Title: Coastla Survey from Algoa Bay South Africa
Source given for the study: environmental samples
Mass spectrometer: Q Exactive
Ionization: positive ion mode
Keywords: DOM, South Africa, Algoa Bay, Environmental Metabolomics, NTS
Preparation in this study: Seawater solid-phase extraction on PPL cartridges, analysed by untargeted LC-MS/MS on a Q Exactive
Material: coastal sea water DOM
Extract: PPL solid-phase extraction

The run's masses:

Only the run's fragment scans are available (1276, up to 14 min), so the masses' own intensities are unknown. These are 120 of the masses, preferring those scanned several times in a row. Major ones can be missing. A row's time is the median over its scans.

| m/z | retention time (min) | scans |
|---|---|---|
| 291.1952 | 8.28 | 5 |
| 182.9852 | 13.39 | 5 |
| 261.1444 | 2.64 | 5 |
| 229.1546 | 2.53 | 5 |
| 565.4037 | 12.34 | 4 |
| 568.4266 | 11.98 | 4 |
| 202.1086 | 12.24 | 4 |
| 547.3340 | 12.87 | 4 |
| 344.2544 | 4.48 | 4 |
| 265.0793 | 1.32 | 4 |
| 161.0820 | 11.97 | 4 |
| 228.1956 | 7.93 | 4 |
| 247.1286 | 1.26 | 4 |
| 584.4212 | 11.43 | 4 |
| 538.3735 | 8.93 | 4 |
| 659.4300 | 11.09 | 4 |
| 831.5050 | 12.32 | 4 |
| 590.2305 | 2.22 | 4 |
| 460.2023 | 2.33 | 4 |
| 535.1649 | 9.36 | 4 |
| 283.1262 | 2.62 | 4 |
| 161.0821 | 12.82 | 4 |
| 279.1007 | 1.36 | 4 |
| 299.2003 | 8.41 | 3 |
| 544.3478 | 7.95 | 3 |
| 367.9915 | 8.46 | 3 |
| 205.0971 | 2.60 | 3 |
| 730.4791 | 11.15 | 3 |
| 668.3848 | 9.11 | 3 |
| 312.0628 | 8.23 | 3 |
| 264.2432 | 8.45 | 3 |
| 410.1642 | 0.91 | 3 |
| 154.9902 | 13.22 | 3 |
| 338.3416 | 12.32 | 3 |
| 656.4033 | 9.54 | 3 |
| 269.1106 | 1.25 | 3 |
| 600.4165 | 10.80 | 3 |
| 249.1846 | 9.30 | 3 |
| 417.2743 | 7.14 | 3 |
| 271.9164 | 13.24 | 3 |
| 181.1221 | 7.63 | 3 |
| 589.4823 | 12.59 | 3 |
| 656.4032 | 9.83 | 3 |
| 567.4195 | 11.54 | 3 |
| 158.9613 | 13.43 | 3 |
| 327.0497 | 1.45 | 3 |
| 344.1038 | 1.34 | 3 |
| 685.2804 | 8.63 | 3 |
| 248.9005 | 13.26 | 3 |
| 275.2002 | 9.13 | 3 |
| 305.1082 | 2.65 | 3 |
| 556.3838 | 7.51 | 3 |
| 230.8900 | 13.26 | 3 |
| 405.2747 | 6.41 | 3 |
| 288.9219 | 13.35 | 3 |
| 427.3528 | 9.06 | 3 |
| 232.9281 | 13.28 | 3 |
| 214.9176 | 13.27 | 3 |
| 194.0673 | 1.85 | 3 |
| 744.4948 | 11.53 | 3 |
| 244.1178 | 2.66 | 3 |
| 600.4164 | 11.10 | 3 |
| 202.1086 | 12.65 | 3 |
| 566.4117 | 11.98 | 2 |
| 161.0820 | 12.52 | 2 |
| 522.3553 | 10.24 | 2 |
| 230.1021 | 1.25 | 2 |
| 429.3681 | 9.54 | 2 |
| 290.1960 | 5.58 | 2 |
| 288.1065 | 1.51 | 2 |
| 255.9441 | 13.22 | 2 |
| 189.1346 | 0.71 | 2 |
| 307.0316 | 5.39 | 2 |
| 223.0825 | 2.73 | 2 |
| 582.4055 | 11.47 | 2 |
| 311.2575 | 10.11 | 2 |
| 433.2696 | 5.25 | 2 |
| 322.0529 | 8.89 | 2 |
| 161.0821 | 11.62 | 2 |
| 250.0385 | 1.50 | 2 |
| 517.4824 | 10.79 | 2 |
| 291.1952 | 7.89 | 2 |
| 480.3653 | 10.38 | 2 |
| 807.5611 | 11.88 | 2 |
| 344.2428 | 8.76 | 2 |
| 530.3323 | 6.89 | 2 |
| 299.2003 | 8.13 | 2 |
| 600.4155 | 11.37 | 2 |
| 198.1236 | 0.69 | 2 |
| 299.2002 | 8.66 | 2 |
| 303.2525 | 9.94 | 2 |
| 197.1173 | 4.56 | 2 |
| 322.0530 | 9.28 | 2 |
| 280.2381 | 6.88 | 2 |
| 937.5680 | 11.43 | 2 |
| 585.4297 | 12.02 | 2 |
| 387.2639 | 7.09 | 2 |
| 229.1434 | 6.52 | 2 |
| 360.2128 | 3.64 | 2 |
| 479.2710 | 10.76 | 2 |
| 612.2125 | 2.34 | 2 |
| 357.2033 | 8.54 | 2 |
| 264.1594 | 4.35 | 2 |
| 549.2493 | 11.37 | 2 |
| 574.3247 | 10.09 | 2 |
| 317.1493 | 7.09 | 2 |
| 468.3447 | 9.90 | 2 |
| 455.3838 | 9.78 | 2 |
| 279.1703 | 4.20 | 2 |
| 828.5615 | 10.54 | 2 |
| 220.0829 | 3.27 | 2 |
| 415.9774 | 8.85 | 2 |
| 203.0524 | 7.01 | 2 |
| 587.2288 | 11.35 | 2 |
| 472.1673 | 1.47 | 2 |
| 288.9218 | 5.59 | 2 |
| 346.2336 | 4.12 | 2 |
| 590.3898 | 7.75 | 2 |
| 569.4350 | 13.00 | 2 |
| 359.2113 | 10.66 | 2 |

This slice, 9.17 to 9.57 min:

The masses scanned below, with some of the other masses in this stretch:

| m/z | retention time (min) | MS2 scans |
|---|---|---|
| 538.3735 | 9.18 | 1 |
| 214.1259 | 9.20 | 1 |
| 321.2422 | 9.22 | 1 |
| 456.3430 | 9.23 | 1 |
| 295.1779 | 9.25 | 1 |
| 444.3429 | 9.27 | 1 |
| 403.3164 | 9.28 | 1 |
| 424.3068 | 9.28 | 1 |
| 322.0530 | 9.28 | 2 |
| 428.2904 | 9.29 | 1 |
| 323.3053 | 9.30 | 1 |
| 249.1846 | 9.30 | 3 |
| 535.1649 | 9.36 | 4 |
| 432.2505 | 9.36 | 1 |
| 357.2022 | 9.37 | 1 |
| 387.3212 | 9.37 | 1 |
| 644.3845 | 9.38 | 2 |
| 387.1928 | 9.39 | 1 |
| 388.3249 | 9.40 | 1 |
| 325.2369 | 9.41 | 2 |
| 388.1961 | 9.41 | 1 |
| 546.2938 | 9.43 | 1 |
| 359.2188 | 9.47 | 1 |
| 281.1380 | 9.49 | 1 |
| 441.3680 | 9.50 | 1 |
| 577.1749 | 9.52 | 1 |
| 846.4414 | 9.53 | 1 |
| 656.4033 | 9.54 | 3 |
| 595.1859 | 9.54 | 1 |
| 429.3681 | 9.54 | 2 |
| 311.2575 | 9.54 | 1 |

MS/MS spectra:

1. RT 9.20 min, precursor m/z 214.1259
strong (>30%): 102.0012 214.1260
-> [M+H]+ of C11H19NOS, probably Octhilinone, CCCCCCCCn1sccc1=O. A better scan would help confirm this.
Peaks:
- 102.0012: C3H4NOS+ loss of C8H16
- 214.1260: C11H20NOS+ (precursor)
Chance of each structure for C11H19NOS [M+H]+:
- Octhilinone, CCCCCCCCn1sccc1=O, p=88%
- other, p=12%

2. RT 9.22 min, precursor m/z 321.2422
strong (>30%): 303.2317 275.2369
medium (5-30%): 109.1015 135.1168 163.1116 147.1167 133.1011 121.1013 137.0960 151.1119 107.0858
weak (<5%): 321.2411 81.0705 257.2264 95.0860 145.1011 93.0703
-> Tentatively 12,15-Epoxy-13,14-dimethyloctadeca-12,14,16-trienoic acid, CC=Cc1oc(CCCCCCCCCCC(=O)O)c(C)c1C or a related isomer (C20H32O3, [M+H]+).
Peaks:
- 81.0705: C6H9+
- 107.0858: C8H11+
- 109.1015: C8H13+
- 121.1013: C9H13+
- 133.1011: C10H13+ loss of C10H20O3
- 135.1168: C10H15+ loss of C10H18O3
- 137.0960: C9H13O+ loss of C11H20O2
- 147.1167: C11H15+ loss of C9H18O3
- 151.1119: C10H15O+ loss of C10H18O2
- 163.1116: C11H15O+ loss of C9H18O2
- 275.2369: C19H31O+ loss of CH2O2
- 303.2317: C20H31O2+ loss of H2O
- 321.2411: C20H33O3+ (precursor)

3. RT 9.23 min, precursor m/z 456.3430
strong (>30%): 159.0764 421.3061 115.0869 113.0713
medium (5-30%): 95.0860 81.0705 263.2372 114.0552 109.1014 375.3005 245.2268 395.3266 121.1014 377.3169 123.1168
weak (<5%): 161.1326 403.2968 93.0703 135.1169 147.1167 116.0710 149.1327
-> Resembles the [M+H]+ spectrum of 3-hydroxyhexadecanoyl citrulline (CCCCCCCCCCCCCC(O)CC(=O)NC(CCCNC(N)=O)C(=O)O, m/z 430.3275); the precursor differs by +C2H2. Likely C24H45N3O5, observed as [M+H]+. Reads as C2H2 more (two carbons and a double bond). The scaffold is a hypothesis.
Peaks:
- 81.0705: C6H9+
- 93.0703: C7H9+
- 95.0860: C7H11+
- 109.1014: C8H13+
- 113.0713: C5H9N2O+
- 114.0552: C5H8NO2+
- 115.0869: C5H11N2O+
- 116.0710: C5H10NO2+
- 121.1014: C9H13+
- 123.1168: C9H15+
- 135.1169: C10H15+
- 147.1167: C11H15+
- 149.1327: C11H17+
- 159.0764: C6H11N2O3+
- 161.1326: C12H17+
- 245.2268: C18H29+
- 263.2372: C18H31O+ loss of C6H15N3O4
- 377.3169: C23H41N2O2+ loss of CH5NO3
- 395.3266: C23H43N2O3+ loss of CH3NO2
- 421.3061: C24H41N2O4+ loss of H2O + NH3

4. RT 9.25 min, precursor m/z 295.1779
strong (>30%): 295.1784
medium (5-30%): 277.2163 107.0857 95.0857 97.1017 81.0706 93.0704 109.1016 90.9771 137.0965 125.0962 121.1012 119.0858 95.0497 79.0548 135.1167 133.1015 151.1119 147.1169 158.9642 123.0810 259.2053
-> Low-mass fragments fit 151.1119 C10H15O+, 147.1169 C11H15+, 137.0965 C9H13O+, 135.1167 C10H15+, 133.1015 C10H13+, 125.0962 C8H13O+, 123.0810 C8H11O+, 121.1012 C9H13+, 119.0858 C9H11+, 109.1016 C8H13+, 107.0857 C8H11+, 97.1017 C7H13+, 95.0857 C7H11+, 95.0497 C6H7O+, 93.0704 C7H9+, 79.0548 C6H7+.

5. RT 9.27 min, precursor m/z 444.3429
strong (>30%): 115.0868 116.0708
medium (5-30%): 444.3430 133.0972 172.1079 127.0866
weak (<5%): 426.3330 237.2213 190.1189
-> Ion C23H46N3O5+, likely [M+H]+ of C23H45N3O5; structure open. Likely class: Carboxylic acids and derivatives.
Peaks:
- 115.0868: C5H11N2O+
- 116.0708: C5H10NO2+
- 127.0866: C6H11N2O+
- 133.0972: C5H13N2O2+
- 172.1079: C7H14N3O2+
- 426.3330: C23H44N3O4+ loss of H2O
- 444.3430: C23H46N3O5+ (precursor)
Chance of each structure for C23H45N3O5 [M+H]+:
- CCCCCCCCCCCCCC(O)CC(=O)NCC(=O)NC(CCCN)C(=O)O (in silico), p=21%
- other, p=79%

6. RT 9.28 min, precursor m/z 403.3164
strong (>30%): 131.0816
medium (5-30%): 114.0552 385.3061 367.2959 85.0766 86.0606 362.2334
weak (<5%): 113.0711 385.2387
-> Ion C21H43N2O5+, likely [M+H]+ of C21H42N2O5; structure open. Likely class: Carboxylic acids and derivatives.
Peaks:
- 85.0766: C4H9N2+
- 86.0606: C4H8NO+
- 114.0552: C5H8NO2+
- 131.0816: C5H11N2O2+
- 367.2959: C21H39N2O3+ loss of 2 H2O
- 385.3061: C21H41N2O4+ loss of H2O

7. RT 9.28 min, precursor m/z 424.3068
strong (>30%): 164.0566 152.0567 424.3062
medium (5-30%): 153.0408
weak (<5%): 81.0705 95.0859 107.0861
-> Best ion formula, uncertain: C25H38N5O+.
Peaks:
- 81.0705: C6H9+
- 95.0859: C7H11+
- 152.0567: C5H6N5O+
- 164.0566: C6H6N5O+
- 424.3062: C25H38N5O+ (precursor)
Chance of each structure for C25H37N5O [M+H]+:
- C=C1CCCC2C1(C)CCC(C)C2(C)CCC1(C)CCn2cnc3ncnc(c32)N1O, p=17%
- C=C1CCC2C(C)(C)CCCC2(C)C1CCC(C)=CCn1c(=O)[nH]c2ncnc(N)c21 (in silico), p=6%
- other, p=77%

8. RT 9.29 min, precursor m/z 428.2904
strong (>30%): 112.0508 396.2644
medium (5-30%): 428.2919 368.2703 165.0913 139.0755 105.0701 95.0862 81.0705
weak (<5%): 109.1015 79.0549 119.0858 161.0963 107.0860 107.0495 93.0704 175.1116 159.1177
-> Ion C25H38N3O3+, likely [M+H]+ of C25H37N3O3; structure open.
Peaks:
- 79.0549: C6H7+
- 81.0705: C6H9+
- 95.0862: C7H11+
- 105.0701: C8H9+
- 109.1015: C8H13+
- 112.0508: C4H6N3O+
- 139.0755: C8H11O2+
- 165.0913: C10H13O2+
- 368.2703: C23H34N3O+ loss of C2H4O2
- 396.2644: C24H34N3O2+ loss of CH4O
- 428.2919: C25H38N3O3+ (precursor)

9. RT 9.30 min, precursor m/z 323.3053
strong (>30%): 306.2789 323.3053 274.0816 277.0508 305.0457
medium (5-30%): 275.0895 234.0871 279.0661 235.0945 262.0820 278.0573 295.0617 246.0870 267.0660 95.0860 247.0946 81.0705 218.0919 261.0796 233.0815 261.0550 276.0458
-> Ion C20H39N2O+, likely [M+H]+ of C20H38N2O; structure open.

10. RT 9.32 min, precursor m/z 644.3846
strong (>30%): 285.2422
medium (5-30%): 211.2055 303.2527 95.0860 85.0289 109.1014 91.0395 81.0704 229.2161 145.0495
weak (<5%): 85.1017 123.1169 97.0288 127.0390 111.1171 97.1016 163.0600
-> Best ion formula, uncertain: C29H58NO14+.
Peaks:
- 81.0704: C6H9+
- 85.0289: C4H5O2+
- 85.1017: C6H13+
- 91.0395: C3H7O3+
- 95.0860: C7H11+
- 97.0288: C5H5O2+
- 109.1014: C8H13+
- 111.1171: C8H15+
- 123.1169: C9H15+
- 127.0390: C6H7O3+
- 145.0495: C6H9O4+
- 211.2055: C14H27O+
- 229.2161: C14H29O2+
- 285.2422: C17H33O3+
- 303.2527: C17H35O4+

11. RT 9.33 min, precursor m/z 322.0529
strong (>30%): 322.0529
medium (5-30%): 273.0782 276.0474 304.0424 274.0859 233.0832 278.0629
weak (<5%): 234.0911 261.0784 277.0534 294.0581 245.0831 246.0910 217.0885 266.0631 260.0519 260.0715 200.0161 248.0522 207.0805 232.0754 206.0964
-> Ion C18H12NO3S+, likely [M+H]+ of C18H11NO3S; structure open.
Peaks:
- 200.0161: C11H6NOS+ loss of C7H6O2
- 206.0964: C15H12N+ loss of C3O3S
- 207.0805: C15H11O+ loss of C3HNO2S
- 217.0885: C16H11N+•
- 232.0754: C16H10NO+ loss of C2H2O2S
- 233.0832: C16H11NO+•
- 234.0911: C16H12NO+ loss of C2O2S
- 245.0831: C17H11NO+•
- 246.0910: C17H12NO+ loss of CO2S
- 248.0522: C16H10NS+ loss of C2H2O3
- 260.0715: C17H10NO2+ loss of CH2OS
- 261.0784: C17H11NO2+•
- 266.0631: C16H12NOS+ loss of C2O2
- 273.0782: C18H11NO2+•
- 274.0859: C18H12NO2+ loss of OS
- 276.0474: C17H10NOS+ loss of CH2O2
- 278.0629: C17H12NOS+ loss of CO2
- 294.0581: C17H12NO2S+ loss of CO
- 304.0424: C18H10NO2S+ loss of H2O
- 322.0529: C18H12NO3S+ (precursor)

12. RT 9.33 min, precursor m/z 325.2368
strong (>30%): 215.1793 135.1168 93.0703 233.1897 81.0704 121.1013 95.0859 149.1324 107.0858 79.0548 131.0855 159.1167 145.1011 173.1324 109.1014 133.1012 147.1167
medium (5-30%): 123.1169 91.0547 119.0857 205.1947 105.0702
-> Probably MG 16:3, C19H32O4, as [M+H]+.
Peaks:
- 79.0548: C6H7+
- 81.0704: C6H9+
- 91.0547: C7H7+
- 93.0703: C7H9+
- 95.0859: C7H11+
- 105.0702: C8H9+
- 107.0858: C8H11+
- 109.1014: C8H13+
- 119.0857: C9H11+
- 121.1013: C9H13+
- 123.1169: C9H15+
- 131.0855: C10H11+
- 133.1012: C10H13+ loss of C9H20O4
- 135.1168: C10H15+ loss of C9H18O4
- 145.1011: C11H13+
- 147.1167: C11H15+ loss of C8H18O4
- 149.1324: C11H17+ loss of C8H16O4
- 159.1167: C12H15+
- 173.1324: C13H17+
- 205.1947: C15H25+ loss of C4H8O4
- 215.1793: C16H23+
- 233.1897: C16H25O+ loss of C3H8O3

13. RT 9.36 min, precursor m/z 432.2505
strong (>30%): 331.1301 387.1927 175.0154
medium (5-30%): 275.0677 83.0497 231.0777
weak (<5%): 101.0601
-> Tentative formulas, best first: C21H39NO6P+ 0.57. The first would be C21H38NO6P as [M+H]+. Assuming C21H39NO6P+: fragment formulas: 387.1927 C19H32O6P+, 331.1301 C15H24O6P+, 275.0677 C11H16O6P+, 231.0777 C10H16O4P+, 175.0154 C6H8O4P+, 83.0497 C5H7O+. Neutral losses: C2H7N to 387.1927.

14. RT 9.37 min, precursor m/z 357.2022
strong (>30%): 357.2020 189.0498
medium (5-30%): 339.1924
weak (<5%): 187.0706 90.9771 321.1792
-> Best ion formula, uncertain: C20H30NaO4+. This ion alone may not settle the call.

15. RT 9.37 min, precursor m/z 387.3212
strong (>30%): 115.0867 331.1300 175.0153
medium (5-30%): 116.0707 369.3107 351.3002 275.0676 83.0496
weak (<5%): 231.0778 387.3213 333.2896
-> Tentatively 3-hydroxyhexadecanoyl ornithine, CCCCCCCCCCCCCC(O)CC(=O)NC(CCCN)C(=O)O or a related isomer (C21H42N2O4, [M+H]+). Likely class: Carboxylic acids and derivatives.
Peaks:
- 83.0496: C5H7O+
- 115.0867: C5H11N2O+
- 116.0707: C5H10NO2+
- 351.3002: C21H39N2O2+ loss of 2 H2O
- 369.3107: C21H41N2O3+ loss of H2O
- 387.3213: C21H43N2O4+ (precursor)
Chance of each structure for C21H42N2O4 [M+H]+:
- 3-hydroxyhexadecanoyl ornithine, CCCCCCCCCCCCCC(O)CC(=O)NC(CCCN)C(=O)O, p=19%
- other, p=81%

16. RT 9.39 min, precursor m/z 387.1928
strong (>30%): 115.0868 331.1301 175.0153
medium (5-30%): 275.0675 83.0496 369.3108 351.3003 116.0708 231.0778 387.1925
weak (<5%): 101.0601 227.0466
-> Best ion formula, uncertain: C21H27N2O5+. A better scan would help confirm this.
Peaks:
- 83.0496: C5H7O+
- 115.0868: C5H11N2O+
- 116.0708: C5H10NO2+
- 275.0675: C13H11N2O5+ loss of C8H16
- 331.1301: C17H19N2O5+ loss of C4H8
- 387.1925: C21H27N2O5+ (precursor)

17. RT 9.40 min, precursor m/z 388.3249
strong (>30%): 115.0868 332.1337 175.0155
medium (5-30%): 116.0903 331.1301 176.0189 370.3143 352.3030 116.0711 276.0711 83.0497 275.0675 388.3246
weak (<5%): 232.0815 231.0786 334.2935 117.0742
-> Ion formula C21H43N2O4+; adduct and structure open. What was isolated is the M+1 isotope of that ion.

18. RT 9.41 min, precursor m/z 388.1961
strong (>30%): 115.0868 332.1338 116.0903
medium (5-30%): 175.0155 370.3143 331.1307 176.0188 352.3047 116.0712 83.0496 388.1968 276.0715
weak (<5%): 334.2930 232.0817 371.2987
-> Neutral losses: C4H8 to 332.1338. Low-mass fragments fit 116.0712 C5H10NO2+, 115.0868 C5H11N2O+, 83.0496 C5H7O+.

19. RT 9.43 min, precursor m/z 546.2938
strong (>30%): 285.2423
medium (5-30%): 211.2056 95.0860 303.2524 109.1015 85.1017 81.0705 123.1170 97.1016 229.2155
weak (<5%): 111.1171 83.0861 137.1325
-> A weak lead: SQMG 14:0, C23H44O11S, [M+NH4]+.
Peaks:
- 81.0705: C6H9+
- 85.1017: C6H13+
- 95.0860: C7H11+
- 97.1016: C7H13+
- 109.1015: C8H13+
- 111.1171: C8H15+
- 123.1170: C9H15+
- 211.2056: C14H27O+
- 229.2155: C14H29O2+
- 285.2423: C17H33O3+
- 303.2524: C17H35O4+

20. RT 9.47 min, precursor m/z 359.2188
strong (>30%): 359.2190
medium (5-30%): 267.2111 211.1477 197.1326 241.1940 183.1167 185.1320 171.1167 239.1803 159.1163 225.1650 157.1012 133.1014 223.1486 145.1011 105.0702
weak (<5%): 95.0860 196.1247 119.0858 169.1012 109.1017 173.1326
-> Best ion formula, uncertain: C20H32NaO4+.
Peaks:
- 95.0860: C7H11+
- 105.0702: C8H9+
- 109.1017: C8H13+
- 119.0858: C9H11+
- 133.1014: C10H13+
- 145.1011: C11H13+
- 157.1012: C12H13+
- 159.1163: C12H15+
- 169.1012: C13H13+
- 171.1167: C13H15+
- 173.1326: C13H17+ loss of C7H15NaO4
- 183.1167: C14H15+
- 185.1320: C14H17+
- 196.1247: C15H16+•
- 197.1326: C15H17+
- 223.1486: C17H19+
- 225.1650: C17H21+
- 239.1803: C18H23+
- 267.2111: C20H27+
- 359.2190: C20H32NaO4+ (precursor)

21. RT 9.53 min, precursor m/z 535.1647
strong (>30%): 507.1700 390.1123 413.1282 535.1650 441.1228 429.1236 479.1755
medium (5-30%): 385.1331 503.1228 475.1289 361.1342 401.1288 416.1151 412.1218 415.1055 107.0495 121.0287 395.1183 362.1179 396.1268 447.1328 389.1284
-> Ion C35H23N2O4+, likely [M+H]+ of C35H22N2O4; structure open.
Peaks:
- 107.0495: C7H7O+
- 121.0287: C7H5O2+
- 361.1342: C25H17N2O+ loss of C10H6O3
- 362.1179: C25H16NO2+ loss of C10H7NO2
- 385.1331: C27H17N2O+ loss of C8H6O3
- 389.1284: C26H17N2O2+ loss of C9H6O2
- 390.1123: C26H16NO3+ loss of C9H7NO
- 395.1183: C28H15N2O+ loss of C7H8O3
- 401.1288: C27H17N2O2+ loss of C8H6O2
- 412.1218: C28H16N2O2+•
- 413.1282: C28H17N2O2+ loss of C7H6O2
- 416.1151: C27H16N2O3+•
- 429.1236: C28H17N2O3+ loss of C7H6O
- 441.1228: C29H17N2O3+ loss of C6H6O
- 447.1328: C28H19N2O4+ loss of C7H4
- 479.1755: C33H23N2O2+ loss of C2O2
- 507.1700: C34H23N2O3+ loss of CO
- 535.1650: C35H23N2O4+ (precursor)
Chance of each structure for C35H22N2O4 [M+H]+:
- O=C1C(=Cc2ccc(O)cc2)c2[nH]c3ccccc3c2C1=C1C(=O)C(c2ccc(O)cc2)c2[nH]c3ccccc3c21 (in silico), p=14%
- other, p=86%

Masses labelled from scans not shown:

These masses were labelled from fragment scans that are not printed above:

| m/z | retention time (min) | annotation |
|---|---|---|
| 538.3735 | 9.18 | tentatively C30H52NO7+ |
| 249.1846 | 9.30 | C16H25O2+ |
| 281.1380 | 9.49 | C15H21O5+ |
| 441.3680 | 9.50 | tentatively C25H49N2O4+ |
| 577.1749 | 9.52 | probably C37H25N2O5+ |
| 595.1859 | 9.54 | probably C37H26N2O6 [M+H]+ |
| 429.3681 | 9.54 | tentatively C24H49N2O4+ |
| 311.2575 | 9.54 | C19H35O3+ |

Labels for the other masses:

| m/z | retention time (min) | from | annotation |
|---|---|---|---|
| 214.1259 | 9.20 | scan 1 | likely Octhilinone, C11H19NOS [M+H]+, usually a lab contaminant |
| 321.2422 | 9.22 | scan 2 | tentatively 12,15-Epoxy-13,14-dimethyloctadeca-12,14,16-trienoic acid or an isomer, C20H32O3 [M+H]+ |
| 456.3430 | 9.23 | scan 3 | probably C24H45N3O5 [M+H]+ |
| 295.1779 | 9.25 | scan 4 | unassigned |
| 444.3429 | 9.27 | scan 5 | probably C23H45N3O5 [M+H]+ |
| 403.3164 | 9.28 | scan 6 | probably C21H42N2O5 [M+H]+ |
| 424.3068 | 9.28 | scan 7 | tentatively C25H38N5O+ |
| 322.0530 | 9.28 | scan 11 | probably C18H11NO3S [M+H]+ |
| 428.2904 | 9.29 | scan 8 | probably C25H37N3O3 [M+H]+ |
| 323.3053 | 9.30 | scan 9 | probably C20H38N2O [M+H]+ |
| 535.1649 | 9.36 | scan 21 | probably C35H22N2O4 [M+H]+ |
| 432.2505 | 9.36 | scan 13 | unassigned |
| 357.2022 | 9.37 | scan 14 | tentatively C20H30NaO4+ |
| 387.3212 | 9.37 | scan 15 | tentatively 3-hydroxyhexadecanoyl ornithine or an isomer, C21H42N2O4 [M+H]+ |
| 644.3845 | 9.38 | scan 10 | tentatively C29H58NO14+ |
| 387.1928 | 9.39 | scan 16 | tentatively C21H27N2O5+ |
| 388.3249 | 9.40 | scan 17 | perhaps an isotope peak of C21H43N2O4+ |
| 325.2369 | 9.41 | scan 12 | likely MG 16:3, C19H32O4 [M+H]+ |
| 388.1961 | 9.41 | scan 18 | unassigned |
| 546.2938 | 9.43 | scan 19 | tentatively SQMG 14:0, C23H44O11S [M+NH4]+ |
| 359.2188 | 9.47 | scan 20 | tentatively C20H32NaO4+ |
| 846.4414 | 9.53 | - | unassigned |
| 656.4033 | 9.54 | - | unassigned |